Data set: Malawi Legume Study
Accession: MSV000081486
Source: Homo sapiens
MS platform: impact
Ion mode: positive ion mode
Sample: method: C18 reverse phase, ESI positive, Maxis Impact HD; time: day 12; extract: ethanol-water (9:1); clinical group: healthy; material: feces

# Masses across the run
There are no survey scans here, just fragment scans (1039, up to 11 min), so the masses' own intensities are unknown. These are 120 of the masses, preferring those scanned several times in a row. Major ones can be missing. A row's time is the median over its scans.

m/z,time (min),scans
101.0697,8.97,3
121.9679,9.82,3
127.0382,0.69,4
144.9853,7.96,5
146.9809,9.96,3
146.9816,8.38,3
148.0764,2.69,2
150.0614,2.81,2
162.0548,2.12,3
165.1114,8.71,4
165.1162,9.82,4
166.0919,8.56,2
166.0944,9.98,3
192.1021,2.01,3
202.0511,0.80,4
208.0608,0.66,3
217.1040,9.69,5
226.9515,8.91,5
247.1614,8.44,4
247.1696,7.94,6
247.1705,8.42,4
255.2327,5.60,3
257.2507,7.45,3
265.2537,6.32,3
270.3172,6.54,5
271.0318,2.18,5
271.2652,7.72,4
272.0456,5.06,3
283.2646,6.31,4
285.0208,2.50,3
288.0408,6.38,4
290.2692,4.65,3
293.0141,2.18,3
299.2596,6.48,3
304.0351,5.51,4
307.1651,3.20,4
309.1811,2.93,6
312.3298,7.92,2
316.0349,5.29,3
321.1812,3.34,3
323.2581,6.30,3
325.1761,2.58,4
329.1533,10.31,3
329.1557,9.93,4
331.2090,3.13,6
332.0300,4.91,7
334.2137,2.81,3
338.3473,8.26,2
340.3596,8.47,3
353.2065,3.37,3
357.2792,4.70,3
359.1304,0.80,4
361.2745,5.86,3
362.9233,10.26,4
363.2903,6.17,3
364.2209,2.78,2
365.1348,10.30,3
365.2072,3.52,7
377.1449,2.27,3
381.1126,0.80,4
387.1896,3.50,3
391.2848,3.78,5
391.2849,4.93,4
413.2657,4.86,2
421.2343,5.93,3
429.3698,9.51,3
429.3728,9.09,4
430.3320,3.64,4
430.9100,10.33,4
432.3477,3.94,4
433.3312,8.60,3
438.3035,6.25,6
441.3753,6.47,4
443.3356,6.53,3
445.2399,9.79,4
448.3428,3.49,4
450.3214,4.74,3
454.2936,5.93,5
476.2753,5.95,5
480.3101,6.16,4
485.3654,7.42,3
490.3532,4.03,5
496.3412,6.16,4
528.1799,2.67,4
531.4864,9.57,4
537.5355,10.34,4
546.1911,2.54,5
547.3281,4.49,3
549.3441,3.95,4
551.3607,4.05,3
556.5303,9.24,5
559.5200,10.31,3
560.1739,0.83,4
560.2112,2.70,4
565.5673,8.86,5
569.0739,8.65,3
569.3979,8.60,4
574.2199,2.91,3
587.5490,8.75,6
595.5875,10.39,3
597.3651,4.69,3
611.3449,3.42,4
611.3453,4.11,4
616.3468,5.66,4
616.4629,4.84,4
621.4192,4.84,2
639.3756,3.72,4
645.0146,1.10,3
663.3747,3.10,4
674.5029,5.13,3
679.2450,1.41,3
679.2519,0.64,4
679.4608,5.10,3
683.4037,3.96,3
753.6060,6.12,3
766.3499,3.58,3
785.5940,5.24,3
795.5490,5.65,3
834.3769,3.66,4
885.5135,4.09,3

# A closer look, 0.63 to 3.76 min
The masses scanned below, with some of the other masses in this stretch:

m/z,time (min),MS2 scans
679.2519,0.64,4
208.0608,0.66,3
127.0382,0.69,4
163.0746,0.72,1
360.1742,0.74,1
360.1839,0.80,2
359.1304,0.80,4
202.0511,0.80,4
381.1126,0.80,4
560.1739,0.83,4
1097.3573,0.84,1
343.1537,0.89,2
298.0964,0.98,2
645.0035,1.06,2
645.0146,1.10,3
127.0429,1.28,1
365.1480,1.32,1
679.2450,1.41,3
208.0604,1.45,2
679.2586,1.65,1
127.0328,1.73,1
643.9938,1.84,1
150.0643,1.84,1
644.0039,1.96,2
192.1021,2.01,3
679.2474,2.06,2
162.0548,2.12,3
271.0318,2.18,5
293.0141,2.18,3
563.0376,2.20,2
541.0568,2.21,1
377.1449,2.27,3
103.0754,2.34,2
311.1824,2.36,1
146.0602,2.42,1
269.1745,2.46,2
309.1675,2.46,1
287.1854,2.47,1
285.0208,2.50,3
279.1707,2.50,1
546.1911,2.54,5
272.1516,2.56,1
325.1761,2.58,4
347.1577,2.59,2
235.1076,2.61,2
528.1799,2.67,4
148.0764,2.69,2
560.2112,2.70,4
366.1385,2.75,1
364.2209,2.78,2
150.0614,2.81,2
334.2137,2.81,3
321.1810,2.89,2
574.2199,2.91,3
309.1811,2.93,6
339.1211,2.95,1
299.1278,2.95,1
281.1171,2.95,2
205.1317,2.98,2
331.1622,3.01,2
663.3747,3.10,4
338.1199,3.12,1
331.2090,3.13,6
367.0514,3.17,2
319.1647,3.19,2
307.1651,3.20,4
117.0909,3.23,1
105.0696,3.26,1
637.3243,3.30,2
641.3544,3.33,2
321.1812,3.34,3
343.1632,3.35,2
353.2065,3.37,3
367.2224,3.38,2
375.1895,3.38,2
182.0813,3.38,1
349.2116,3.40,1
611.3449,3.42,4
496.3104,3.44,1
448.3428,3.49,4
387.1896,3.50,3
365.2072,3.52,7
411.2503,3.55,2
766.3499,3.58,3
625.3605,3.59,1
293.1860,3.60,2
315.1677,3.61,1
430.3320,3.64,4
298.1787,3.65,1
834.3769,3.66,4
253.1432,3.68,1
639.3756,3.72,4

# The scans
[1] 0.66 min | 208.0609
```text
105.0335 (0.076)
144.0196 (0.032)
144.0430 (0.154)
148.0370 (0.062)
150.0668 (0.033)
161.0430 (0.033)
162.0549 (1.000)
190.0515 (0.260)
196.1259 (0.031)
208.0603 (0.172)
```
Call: Ion C10H10NO4+, likely [M+H]+ of C10H9NO4; structure open.
Peak assignments: m/z 105.0335 C7H5O+ loss of C3H5NO3; m/z 162.0549 C9H8NO2+ loss of CH2O2; m/z 190.0515 C10H8NO3+ loss of H2O; m/z 208.0603 C10H10NO4+ (precursor)

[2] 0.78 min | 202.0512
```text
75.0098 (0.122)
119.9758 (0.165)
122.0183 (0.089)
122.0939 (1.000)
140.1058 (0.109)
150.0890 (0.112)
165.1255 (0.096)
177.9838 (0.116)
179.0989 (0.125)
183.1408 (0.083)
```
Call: Likely Cyclamate, O=S(=O)(O)NC1CCCCC1 (C6H13NO3S, [M+Na]+).
Peak assignments: m/z 122.0939 C6H13NNa+ loss of SO3
Candidates for C6H13NO3S [M+Na]+, with the chance of each: 84% Cyclamate, O=S(=O)(O)NC1CCCCC1; 16% none of these

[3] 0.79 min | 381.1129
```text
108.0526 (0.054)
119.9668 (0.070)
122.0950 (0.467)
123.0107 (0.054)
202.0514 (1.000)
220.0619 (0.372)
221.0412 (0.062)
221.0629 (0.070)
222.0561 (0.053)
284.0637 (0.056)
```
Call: Comes out with scan 2, and together they fit one molecule, C6H13NO3S, as [M+Na]+ there and [2M+Na]+ here. That would make the ion C12H26N2NaO6S2+.
Peak assignments: m/z 122.0950 C6H13NNa+; m/z 123.0107 C3H7O3S+; m/z 220.0619 C6H15NNaO4S+ loss of C6H11NO2S; m/z 221.0412 C7H13N2O2S2+; m/z 284.0637 C9H18NO5S2+ loss of C3H8NNaO

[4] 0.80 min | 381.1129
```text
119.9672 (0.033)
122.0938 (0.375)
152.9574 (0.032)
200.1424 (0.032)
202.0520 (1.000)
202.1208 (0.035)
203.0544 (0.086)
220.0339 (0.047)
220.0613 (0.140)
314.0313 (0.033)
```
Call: Elutes with scan 2, and the two masses fit one molecule, C6H13NO3S, as [M+Na]+ there and [2M+Na]+ here. So this ion is probably C12H26N2NaO6S2+.
Peak assignments: m/z 122.0938 C6H13NNa+; m/z 220.0613 C6H15NNaO4S+ loss of C6H11NO2S

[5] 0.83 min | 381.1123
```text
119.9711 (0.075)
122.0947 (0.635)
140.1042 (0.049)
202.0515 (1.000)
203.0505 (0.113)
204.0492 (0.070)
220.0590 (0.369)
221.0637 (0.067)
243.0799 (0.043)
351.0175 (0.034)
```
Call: Elutes with scan 2, and the two masses fit one molecule, C6H13NO3S, as [M+Na]+ there and [2M+Na]+ here. That would make the ion C12H26N2NaO6S2+.
Peak assignments: m/z 122.0947 C6H13NNa+; m/z 140.1042 C6H15NNaO+; m/z 243.0799 C10H15N2O3S+

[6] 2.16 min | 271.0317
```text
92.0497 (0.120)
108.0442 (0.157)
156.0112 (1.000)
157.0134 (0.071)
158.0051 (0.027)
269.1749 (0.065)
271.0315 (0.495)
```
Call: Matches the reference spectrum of sulfamethizole. Formula C9H10N4O2S2, ion [M+H]+, structure Cc1nnc(NS(=O)(=O)c2ccc(N)cc2)s1.
Peak assignments: m/z 92.0497 C6H6N+ from *c1ccc(N)cc1; m/z 108.0442 C6H6NO+ loss of C3H5N3OS2; m/z 156.0112 C6H6NO2S+ from *S(=O)(=O)c1ccc(N)cc1; m/z 271.0315 C9H11N4O2S2+ (precursor)

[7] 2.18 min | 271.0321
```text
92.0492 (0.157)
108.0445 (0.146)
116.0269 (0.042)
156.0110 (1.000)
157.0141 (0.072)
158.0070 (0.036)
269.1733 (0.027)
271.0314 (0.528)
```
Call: sulfamethizole, C9H10N4O2S2, [M+H]+, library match (level 2). SMILES c1cc(N)ccc1S(=O)(=O)Nc1nnc(C)s1.
Peak assignments: m/z 92.0492 C6H6N+ from *c1ccc(N)cc1; m/z 108.0445 C6H6NO+ loss of C3H5N3OS2; m/z 116.0269 C3H6N3S+ loss of C6H5NO2S; m/z 156.0110 C6H6NO2S+ from *S(=O)(=O)c1ccc(N)cc1; m/z 271.0314 C9H11N4O2S2+ (precursor)

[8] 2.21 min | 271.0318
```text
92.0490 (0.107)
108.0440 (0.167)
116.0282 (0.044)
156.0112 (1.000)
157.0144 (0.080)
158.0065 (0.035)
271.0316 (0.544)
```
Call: Neutral formula C9H10N4O2S2 ([M+H]+); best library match sulfamethizole, SMILES Cc1nnc(NS(=O)(=O)c2ccc(N)cc2)s1.
Peak assignments: m/z 92.0490 C6H6N+ from *c1ccc(N)cc1; m/z 108.0440 C6H6NO+ loss of C3H5N3OS2; m/z 116.0282 C3H6N3S+ loss of C6H5NO2S; m/z 156.0112 C6H6NO2S+ from *S(=O)(=O)c1ccc(N)cc1; m/z 271.0316 C9H11N4O2S2+ (precursor)

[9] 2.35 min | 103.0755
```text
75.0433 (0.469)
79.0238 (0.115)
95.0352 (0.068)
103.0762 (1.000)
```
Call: Ion C5H11O2+, likely [M+H]+ of C5H10O2; structure open.
Peak assignments: m/z 75.0433 C3H7O2+ loss of C2H4; m/z 103.0762 C5H11O2+ (precursor)

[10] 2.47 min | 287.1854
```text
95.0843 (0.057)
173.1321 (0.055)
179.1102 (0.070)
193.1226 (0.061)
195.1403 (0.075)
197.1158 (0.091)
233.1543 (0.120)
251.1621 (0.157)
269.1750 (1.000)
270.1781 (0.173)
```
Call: Ion C15H27O5+, likely [M+H]+ of C15H26O5; structure open.
Peak assignments: m/z 95.0843 C7H11+ loss of C8H16O5; m/z 173.1321 C13H17+; m/z 193.1226 C12H17O2+; m/z 197.1158 C11H17O3+ loss of C4H10O2; m/z 233.1543 C15H21O2+ loss of 3 H2O; m/z 269.1750 C15H25O4+ loss of H2O

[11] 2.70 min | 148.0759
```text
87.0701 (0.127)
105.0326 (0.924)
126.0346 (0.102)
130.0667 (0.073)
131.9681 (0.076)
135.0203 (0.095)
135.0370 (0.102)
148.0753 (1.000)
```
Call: Composition C9H10NO+; not identified further.
Peak assignments: m/z 105.0326 C7H5O+ loss of C2H5N; m/z 148.0753 C9H10NO+ (precursor)

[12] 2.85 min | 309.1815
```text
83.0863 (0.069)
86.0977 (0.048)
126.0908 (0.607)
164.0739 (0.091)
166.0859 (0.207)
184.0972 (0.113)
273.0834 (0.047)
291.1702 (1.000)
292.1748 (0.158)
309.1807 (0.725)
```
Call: Best ion formula, uncertain: C16H25N2O4+.
Peak assignments: m/z 83.0863 C6H11+; m/z 86.0977 C5H12N+; m/z 126.0908 C7H12NO+ loss of C9H13NO3; m/z 166.0859 C9H12NO2+ loss of C7H13NO2; m/z 184.0972 C9H14NO3+ loss of C7H11NO; m/z 291.1702 C16H23N2O3+ loss of H2O; m/z 309.1807 C16H25N2O4+ (precursor)

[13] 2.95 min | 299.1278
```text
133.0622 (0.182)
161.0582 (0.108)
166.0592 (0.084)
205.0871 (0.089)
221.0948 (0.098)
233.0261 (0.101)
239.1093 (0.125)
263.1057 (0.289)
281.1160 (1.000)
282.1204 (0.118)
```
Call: Composition C18H19O4+; not identified further.
Peak assignments: m/z 205.0871 C12H13O3+ loss of C6H6O; m/z 221.0948 C16H13O+ loss of C2H6O3; m/z 263.1057 C18H15O2+ loss of 2 H2O; m/z 281.1160 C18H17O3+ loss of H2O
Candidates for C18H18O4 [M+H]+, with the chance of each: 10% Enterolactone, O=C1OCC(Cc2cccc(O)c2)C1Cc1cccc(O)c1; 90% none of these

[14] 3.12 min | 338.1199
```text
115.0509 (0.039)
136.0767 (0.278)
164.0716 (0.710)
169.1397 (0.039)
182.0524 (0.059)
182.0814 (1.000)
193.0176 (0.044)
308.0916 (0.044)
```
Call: Tentative formulas, best first: C11H20N3O9+ 0.19. Fragments with one fitting formula: 136.0767 C8H10NO+.

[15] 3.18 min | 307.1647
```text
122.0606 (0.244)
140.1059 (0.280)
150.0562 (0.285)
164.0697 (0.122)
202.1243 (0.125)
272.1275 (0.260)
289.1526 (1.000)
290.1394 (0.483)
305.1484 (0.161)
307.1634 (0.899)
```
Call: Ion C16H23N2O4+, likely [M+H]+ of C16H22N2O4; structure open.
Peak assignments: m/z 122.0606 C7H8NO+ loss of C9H15NO3; m/z 140.1059 C8H14NO+ loss of C8H9NO3; m/z 150.0562 C8H8NO2+ loss of C8H15NO2; m/z 164.0697 C9H10NO2+ loss of C7H13NO2; m/z 202.1243 C13H16NO+ loss of C3H7NO3; m/z 272.1275 C16H18NO3+ loss of H2O + NH3; m/z 289.1526 C16H21N2O3+ loss of H2O; m/z 290.1394 C16H20NO4+ loss of NH3; m/z 307.1634 C16H23N2O4+ (precursor)

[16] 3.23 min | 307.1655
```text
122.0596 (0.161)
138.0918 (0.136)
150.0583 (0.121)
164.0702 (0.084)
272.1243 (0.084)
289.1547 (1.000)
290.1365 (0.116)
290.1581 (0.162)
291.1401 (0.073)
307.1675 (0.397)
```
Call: Ion C16H23N2O4+, likely [M+H]+ of C16H22N2O4; structure open.
Peak assignments: m/z 122.0596 C7H8NO+ loss of C9H15NO3; m/z 138.0918 C8H12NO+ loss of C8H11NO3; m/z 164.0702 C9H10NO2+ loss of C7H13NO2; m/z 289.1547 C16H21N2O3+ loss of H2O; m/z 290.1365 C16H20NO4+ loss of NH3; m/z 307.1675 C16H23N2O4+ (precursor)

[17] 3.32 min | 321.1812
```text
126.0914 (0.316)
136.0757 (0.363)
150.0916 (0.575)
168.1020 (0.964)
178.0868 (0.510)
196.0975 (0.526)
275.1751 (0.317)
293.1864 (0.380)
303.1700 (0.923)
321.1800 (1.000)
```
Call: Composition C17H25N2O4+; not identified further.
Peak assignments: m/z 126.0914 C7H12NO+ loss of C10H13NO3; m/z 136.0757 C8H10NO+ loss of C9H15NO3; m/z 150.0916 C9H12NO+ loss of C8H13NO3; m/z 168.1020 C9H14NO2+ loss of C8H11NO2; m/z 178.0868 C10H12NO2+ loss of C7H13NO2; m/z 196.0975 C10H14NO3+ loss of C7H11NO; m/z 275.1751 C16H23N2O2+ loss of CH2O2; m/z 293.1864 C16H25N2O3+ loss of CO; m/z 303.1700 C17H23N2O3+ loss of H2O; m/z 321.1800 C17H25N2O4+ (precursor)

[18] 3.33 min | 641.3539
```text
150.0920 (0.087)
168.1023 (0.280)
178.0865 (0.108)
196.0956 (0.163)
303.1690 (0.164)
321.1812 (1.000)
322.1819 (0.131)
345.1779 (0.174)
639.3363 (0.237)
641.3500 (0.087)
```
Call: Best ion formula, uncertain: C34H49N4O8+. This ion alone may not settle the call.
Peak assignments: m/z 150.0920 C9H12NO+; m/z 168.1023 C9H14NO2+; m/z 178.0865 C10H12NO2+; m/z 303.1690 C17H23N2O3+; m/z 321.1812 C17H25N2O4+; m/z 345.1779 C14H25N4O6+; m/z 641.3500 C34H49N4O8+ (precursor)

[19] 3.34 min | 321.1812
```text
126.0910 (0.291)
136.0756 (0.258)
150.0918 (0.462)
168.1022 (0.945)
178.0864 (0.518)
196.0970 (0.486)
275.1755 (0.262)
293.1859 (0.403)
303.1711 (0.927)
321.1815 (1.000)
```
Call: Composition C17H25N2O4+; not identified further.
Peak assignments: m/z 126.0910 C7H12NO+ loss of C10H13NO3; m/z 136.0756 C8H10NO+ loss of C9H15NO3; m/z 150.0918 C9H12NO+ loss of C8H13NO3; m/z 168.1022 C9H14NO2+ loss of C8H11NO2; m/z 178.0864 C10H12NO2+ loss of C7H13NO2; m/z 196.0970 C10H14NO3+ loss of C7H11NO; m/z 275.1755 C16H23N2O2+ loss of CH2O2; m/z 293.1859 C16H25N2O3+ loss of CO; m/z 303.1711 C17H23N2O3+ loss of H2O; m/z 321.1815 C17H25N2O4+ (precursor)

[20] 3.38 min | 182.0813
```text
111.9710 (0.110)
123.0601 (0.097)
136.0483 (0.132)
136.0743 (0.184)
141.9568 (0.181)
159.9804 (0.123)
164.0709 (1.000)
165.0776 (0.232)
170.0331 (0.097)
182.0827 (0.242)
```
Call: Ion C9H12NO3+, likely [M+H]+ of C9H11NO3; structure open.
Peak assignments: m/z 164.0709 C9H10NO2+ loss of H2O; m/z 182.0827 C9H12NO3+ (precursor)

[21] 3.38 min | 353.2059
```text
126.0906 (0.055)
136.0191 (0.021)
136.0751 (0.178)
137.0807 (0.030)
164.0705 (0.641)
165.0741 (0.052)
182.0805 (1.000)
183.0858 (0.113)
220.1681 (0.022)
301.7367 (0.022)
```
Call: Best ion formula, uncertain: C18H29N2O5+.
Peak assignments: m/z 126.0906 C7H12NO+; m/z 136.0751 C8H10NO+; m/z 164.0705 C9H10NO2+ loss of C9H19NO3; m/z 182.0805 C9H12NO3+ loss of C9H17NO2

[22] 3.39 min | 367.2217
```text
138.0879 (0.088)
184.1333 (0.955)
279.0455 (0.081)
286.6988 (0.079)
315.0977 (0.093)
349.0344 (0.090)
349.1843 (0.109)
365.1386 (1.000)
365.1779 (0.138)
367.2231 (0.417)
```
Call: Best ion formula, uncertain: C19H31N2O5+. A better scan would help confirm this.

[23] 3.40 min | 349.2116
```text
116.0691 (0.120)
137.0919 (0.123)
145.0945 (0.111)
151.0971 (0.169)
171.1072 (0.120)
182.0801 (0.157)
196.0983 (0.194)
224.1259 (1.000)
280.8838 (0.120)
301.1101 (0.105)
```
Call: No confident match or formula.

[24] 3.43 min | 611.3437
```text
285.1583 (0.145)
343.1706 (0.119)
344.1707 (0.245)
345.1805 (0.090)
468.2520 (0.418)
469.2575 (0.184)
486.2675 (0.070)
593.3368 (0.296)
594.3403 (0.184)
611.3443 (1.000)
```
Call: Ion C33H47N4O7+, likely [M+H]+ of C33H46N4O7; structure open.
Peak assignments: m/z 285.1583 C17H21N2O2+; m/z 343.1706 C24H23O2+; m/z 344.1707 C16H26NO7+; m/z 345.1805 C19H25N2O4+; m/z 486.2675 C31H36NO4+; m/z 593.3368 C33H45N4O6+ loss of H2O; m/z 611.3443 C33H47N4O7+ (precursor)

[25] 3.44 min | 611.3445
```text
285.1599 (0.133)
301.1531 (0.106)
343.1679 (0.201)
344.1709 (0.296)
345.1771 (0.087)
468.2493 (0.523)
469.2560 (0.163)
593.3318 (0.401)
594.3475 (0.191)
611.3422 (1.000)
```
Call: Ion C33H47N4O7+, likely [M+H]+ of C33H46N4O7; structure open.
Peak assignments: m/z 285.1599 C17H21N2O2+; m/z 344.1709 C16H26NO7+; m/z 468.2493 C26H34N3O5+ loss of C7H13NO2; m/z 469.2560 C28H37O6+ loss of C5H10N4O; m/z 593.3318 C33H45N4O6+ loss of H2O; m/z 611.3422 C33H47N4O7+ (precursor)

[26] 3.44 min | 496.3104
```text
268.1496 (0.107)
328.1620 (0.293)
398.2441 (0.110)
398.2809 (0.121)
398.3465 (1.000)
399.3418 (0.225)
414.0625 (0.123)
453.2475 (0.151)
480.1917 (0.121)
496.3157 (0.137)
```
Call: Best ion formula, uncertain: C27H46NO5S+. Much of the strong signal is not assigned to this ion.

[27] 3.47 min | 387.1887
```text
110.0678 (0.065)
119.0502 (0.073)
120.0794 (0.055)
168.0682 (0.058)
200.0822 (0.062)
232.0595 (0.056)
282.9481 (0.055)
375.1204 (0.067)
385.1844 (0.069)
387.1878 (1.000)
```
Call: Best ion formula, uncertain: C19H28N2NaO5+. This ion alone may not settle the call.

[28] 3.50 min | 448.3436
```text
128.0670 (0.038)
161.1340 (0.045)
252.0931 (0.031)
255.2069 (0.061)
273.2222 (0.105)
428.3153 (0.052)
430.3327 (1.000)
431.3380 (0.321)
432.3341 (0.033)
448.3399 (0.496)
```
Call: Composition C27H46NO4+; not identified further.
Peak assignments: m/z 273.2222 C19H29O+ loss of C8H17NO3; m/z 430.3327 C27H44NO3+ loss of H2O; m/z 448.3399 C27H46NO4+ (precursor)

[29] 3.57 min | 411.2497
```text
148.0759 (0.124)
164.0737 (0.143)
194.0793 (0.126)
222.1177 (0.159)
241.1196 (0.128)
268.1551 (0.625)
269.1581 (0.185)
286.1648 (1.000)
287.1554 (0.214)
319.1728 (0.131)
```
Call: Ion C21H35N2O6+, likely [M+H]+ of C21H34N2O6; structure open. A better scan would help confirm this.
Peak assignments: m/z 148.0759 C9H10NO+; m/z 241.1196 C11H17N2O4+ loss of C10H18O2; m/z 268.1551 C14H22NO4+ loss of C7H13NO2; m/z 286.1648 C14H24NO5+ loss of C7H11NO

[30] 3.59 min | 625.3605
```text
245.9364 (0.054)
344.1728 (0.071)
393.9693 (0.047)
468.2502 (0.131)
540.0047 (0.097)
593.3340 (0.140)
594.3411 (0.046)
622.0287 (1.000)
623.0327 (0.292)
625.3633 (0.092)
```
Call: Composition C34H49N4O7+; not identified further. A better scan would help confirm this. Much of the strong signal is not assigned to this ion.

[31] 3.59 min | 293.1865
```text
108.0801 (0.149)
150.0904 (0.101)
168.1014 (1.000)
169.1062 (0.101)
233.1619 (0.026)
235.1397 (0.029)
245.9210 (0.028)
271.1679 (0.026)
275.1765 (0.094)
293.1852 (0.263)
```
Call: Ion C16H25N2O3+, likely [M+H]+ of C16H24N2O3; structure open. A better scan would help confirm this.
Peak assignments: m/z 108.0801 C7H10N+ loss of C9H15NO3; m/z 150.0904 C9H12NO+ loss of C7H13NO2; m/z 168.1014 C9H14NO2+ loss of C7H11NO; m/z 275.1765 C16H23N2O2+ loss of H2O; m/z 293.1852 C16H25N2O3+ (precursor)

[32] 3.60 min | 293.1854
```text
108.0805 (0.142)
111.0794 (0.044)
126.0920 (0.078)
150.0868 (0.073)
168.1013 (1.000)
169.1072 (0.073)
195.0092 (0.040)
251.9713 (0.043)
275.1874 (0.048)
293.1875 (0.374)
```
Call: Composition C16H25N2O3+; not identified further. A better scan would help confirm this.
Peak assignments: m/z 108.0805 C7H10N+ loss of C9H15NO3; m/z 111.0794 C7H11O+ loss of C9H14N2O2; m/z 126.0920 C7H12NO+ loss of C9H13NO2; m/z 168.1013 C9H14NO2+ loss of C7H11NO; m/z 293.1875 C16H25N2O3+ (precursor)

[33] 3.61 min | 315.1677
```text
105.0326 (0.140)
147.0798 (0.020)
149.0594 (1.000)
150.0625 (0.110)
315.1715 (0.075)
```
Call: Elutes with scan 31, and together they fit one molecule, C16H24N2O3, as [M+H]+ there and [M+Na]+ here. That would make the ion C16H24N2NaO3+.
Peak assignments: m/z 105.0326 C7H5O+; m/z 149.0594 C9H9O2+ loss of C7H15N2NaO; m/z 315.1715 C16H24N2NaO3+ (precursor)

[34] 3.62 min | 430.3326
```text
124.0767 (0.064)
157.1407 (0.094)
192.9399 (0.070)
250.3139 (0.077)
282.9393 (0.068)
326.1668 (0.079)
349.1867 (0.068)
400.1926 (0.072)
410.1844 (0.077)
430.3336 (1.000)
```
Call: Best ion formula, uncertain: C27H44NO3+. A better scan would help confirm this.

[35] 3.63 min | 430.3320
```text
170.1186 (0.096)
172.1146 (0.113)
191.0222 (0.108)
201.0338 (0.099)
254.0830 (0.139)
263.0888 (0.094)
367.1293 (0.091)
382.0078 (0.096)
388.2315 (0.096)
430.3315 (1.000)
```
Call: Best ion formula, uncertain: C27H44NO3+. A better scan would help confirm this.

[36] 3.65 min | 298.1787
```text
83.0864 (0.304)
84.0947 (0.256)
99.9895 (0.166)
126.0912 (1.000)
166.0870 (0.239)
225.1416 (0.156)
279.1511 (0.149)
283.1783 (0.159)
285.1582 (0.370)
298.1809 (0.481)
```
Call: Best ion formula, uncertain: C19H24NO2+. A better scan would help confirm this.

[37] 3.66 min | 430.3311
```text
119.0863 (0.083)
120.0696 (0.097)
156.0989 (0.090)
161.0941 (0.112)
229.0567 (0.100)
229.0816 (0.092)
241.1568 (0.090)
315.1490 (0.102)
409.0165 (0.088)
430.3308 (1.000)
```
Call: Best ion formula, uncertain: C27H44NO3+. A better scan would help confirm this.

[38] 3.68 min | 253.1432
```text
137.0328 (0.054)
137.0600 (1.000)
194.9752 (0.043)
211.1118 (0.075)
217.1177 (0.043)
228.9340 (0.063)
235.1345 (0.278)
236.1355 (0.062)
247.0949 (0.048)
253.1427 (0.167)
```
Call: Best ion formula, uncertain: C14H21O4+. A better scan would help confirm this.
Peak assignments: m/z 137.0600 C8H9O2+ loss of C6H12O2; m/z 235.1345 C14H19O3+ loss of H2O; m/z 253.1427 C14H21O4+ (precursor)

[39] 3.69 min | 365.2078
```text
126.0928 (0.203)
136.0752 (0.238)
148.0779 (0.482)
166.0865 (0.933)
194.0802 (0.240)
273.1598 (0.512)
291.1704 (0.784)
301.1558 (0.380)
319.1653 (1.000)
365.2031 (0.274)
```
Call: Best ion formula, uncertain: C19H29N2O5+.
Peak assignments: m/z 136.0752 C8H10NO+; m/z 166.0865 C9H12NO2+ loss of C10H17NO3; m/z 194.0802 C10H12NO3+ loss of C9H17NO2; m/z 273.1598 C16H21N2O2+ loss of C3H8O3; m/z 291.1704 C16H23N2O3+ loss of C3H6O2; m/z 301.1558 C17H21N2O3+; m/z 319.1653 C17H23N2O4+ loss of C2H6O; m/z 365.2031 C19H29N2O5+ (precursor)

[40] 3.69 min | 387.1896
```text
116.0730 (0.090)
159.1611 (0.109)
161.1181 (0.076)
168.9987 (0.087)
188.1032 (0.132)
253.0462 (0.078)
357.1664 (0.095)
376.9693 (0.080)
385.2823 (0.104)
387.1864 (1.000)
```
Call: Best ion formula, uncertain: C19H28N2NaO5+. This ion alone may not settle the call.

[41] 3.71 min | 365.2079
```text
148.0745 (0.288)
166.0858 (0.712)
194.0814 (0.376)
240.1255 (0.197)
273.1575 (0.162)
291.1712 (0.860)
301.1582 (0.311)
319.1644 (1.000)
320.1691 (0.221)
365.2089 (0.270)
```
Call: Best ion formula, uncertain: C19H29N2O5+.
Peak assignments: m/z 148.0745 C9H10NO+; m/z 166.0858 C9H12NO2+ loss of C10H17NO3; m/z 194.0814 C10H12NO3+ loss of C9H17NO2; m/z 291.1712 C16H23N2O3+ loss of C3H6O2; m/z 319.1644 C17H23N2O4+ loss of C2H6O; m/z 365.2089 C19H29N2O5+ (precursor)

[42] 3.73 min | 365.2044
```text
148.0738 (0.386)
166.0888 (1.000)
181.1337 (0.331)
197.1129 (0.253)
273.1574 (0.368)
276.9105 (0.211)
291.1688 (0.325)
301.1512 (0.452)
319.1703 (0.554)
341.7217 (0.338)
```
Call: Best ion formula, uncertain: C19H29N2O5+. A better scan would help confirm this.

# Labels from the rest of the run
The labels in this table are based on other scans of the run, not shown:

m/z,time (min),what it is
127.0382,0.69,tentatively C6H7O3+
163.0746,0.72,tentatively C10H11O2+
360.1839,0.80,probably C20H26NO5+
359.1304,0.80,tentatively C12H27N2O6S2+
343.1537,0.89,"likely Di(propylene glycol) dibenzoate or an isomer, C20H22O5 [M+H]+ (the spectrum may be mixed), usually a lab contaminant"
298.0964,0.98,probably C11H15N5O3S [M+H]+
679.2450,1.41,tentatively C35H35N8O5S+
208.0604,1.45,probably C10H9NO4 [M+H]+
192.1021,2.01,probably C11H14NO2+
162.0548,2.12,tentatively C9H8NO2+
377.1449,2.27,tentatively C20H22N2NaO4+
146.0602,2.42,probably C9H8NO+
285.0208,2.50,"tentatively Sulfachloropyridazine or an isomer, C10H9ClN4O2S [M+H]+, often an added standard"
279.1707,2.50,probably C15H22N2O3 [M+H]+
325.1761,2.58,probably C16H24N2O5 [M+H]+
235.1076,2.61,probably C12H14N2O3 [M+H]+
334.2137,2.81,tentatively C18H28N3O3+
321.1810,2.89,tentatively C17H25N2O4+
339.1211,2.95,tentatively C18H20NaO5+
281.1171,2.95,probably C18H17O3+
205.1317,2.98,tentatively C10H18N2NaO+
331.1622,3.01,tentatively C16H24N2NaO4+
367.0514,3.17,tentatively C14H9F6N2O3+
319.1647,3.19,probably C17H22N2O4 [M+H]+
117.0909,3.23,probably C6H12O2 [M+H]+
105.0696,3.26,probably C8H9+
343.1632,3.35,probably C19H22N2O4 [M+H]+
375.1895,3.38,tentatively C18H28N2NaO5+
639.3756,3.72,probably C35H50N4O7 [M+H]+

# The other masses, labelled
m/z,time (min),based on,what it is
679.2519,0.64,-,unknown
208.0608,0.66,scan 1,probably C10H9NO4 [M+H]+
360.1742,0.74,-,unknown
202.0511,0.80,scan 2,"likely Cyclamate, C6H13NO3S [M+Na]+"
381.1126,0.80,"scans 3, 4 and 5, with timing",probably [2M+Na]+ of the molecule that gives 202.0511 (likely Cyclamate)
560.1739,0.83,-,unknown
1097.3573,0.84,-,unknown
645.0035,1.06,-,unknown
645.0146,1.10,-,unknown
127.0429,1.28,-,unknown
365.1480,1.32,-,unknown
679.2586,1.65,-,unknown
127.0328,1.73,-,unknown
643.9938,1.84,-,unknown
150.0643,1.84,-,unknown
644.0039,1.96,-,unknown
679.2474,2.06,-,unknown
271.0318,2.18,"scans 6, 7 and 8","putatively sulfamethizole, C9H10N4O2S2 [M+H]+, often an added standard"
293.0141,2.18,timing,"probably [M+Na]+ of the molecule that gives 271.0318 (putatively sulfamethizole), often an added standard"
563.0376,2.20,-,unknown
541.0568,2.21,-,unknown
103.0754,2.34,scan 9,probably C5H10O2 [M+H]+
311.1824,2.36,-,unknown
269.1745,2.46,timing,probably [M+H-H2O]+ of the molecule that gives 287.1854 (C15H26O5)
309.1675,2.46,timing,probably [M+Na]+ of the molecule that gives 287.1854 (C15H26O5)
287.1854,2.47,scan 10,probably C15H26O5 [M+H]+
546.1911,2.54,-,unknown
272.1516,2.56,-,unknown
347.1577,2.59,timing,probably [M+Na]+ of the molecule that gives 325.1761 (C16H24N2O5)
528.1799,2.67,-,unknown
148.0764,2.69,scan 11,C9H10NO+
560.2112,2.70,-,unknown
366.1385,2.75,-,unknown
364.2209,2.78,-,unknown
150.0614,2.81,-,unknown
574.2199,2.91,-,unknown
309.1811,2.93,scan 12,tentatively C16H25N2O4+
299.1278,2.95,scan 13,C18H19O4+
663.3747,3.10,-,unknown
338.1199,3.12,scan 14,unknown
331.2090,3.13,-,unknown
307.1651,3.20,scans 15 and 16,probably C16H22N2O4 [M+H]+
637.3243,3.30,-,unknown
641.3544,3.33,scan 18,tentatively C34H49N4O8+
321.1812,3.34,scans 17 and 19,C17H25N2O4+
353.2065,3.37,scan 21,tentatively C18H29N2O5+
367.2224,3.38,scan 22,tentatively C19H31N2O5+
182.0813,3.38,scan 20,probably C9H11NO3 [M+H]+
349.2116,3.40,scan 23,unknown
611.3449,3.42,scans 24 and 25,probably C33H46N4O7 [M+H]+
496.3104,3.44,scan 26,tentatively C27H46NO5S+ (the spectrum may be mixed)
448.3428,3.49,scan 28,C27H46NO4+
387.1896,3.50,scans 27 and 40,tentatively C19H28N2NaO5+
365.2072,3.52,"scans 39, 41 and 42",tentatively C19H29N2O5+
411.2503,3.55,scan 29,probably C21H34N2O6 [M+H]+
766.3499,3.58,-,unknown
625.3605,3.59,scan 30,probably C34H49N4O7+ (the spectrum may be mixed)
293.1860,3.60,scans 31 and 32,probably C16H24N2O3 [M+H]+
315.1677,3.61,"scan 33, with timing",probably [M+Na]+ of the molecule that gives 293.1860 (C16H24N2O3)
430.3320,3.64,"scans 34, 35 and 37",tentatively C27H44NO3+
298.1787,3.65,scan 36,tentatively C19H24NO2+
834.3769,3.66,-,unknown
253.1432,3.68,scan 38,tentatively C14H21O4+

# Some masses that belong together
- At 0.80 min, 2 masses probably come from one molecule, likely Cyclamate (C6H13NO3S): 202.0511 [M+Na]+ and 381.1126 [2M+Na]+.
- At 2.18 min, 2 masses probably come from one molecule, putatively sulfamethizole (C9H10N4O2S2), often an added standard: 271.0318 [M+H]+ and 293.0141 [M+Na]+.
- At 2.47 min, 3 masses probably come from one molecule, C15H26O5: 287.1854 [M+H]+, 309.1675 [M+Na]+ and 269.1745 [M+H-H2O]+.
- At 2.58 min, 2 masses probably come from one molecule, C16H24N2O5: 325.1761 [M+H]+ and 347.1577 [M+Na]+.
- At 3.60 min, 2 masses probably come from one molecule, C16H24N2O3: 293.1860 [M+H]+ and 315.1677 [M+Na]+.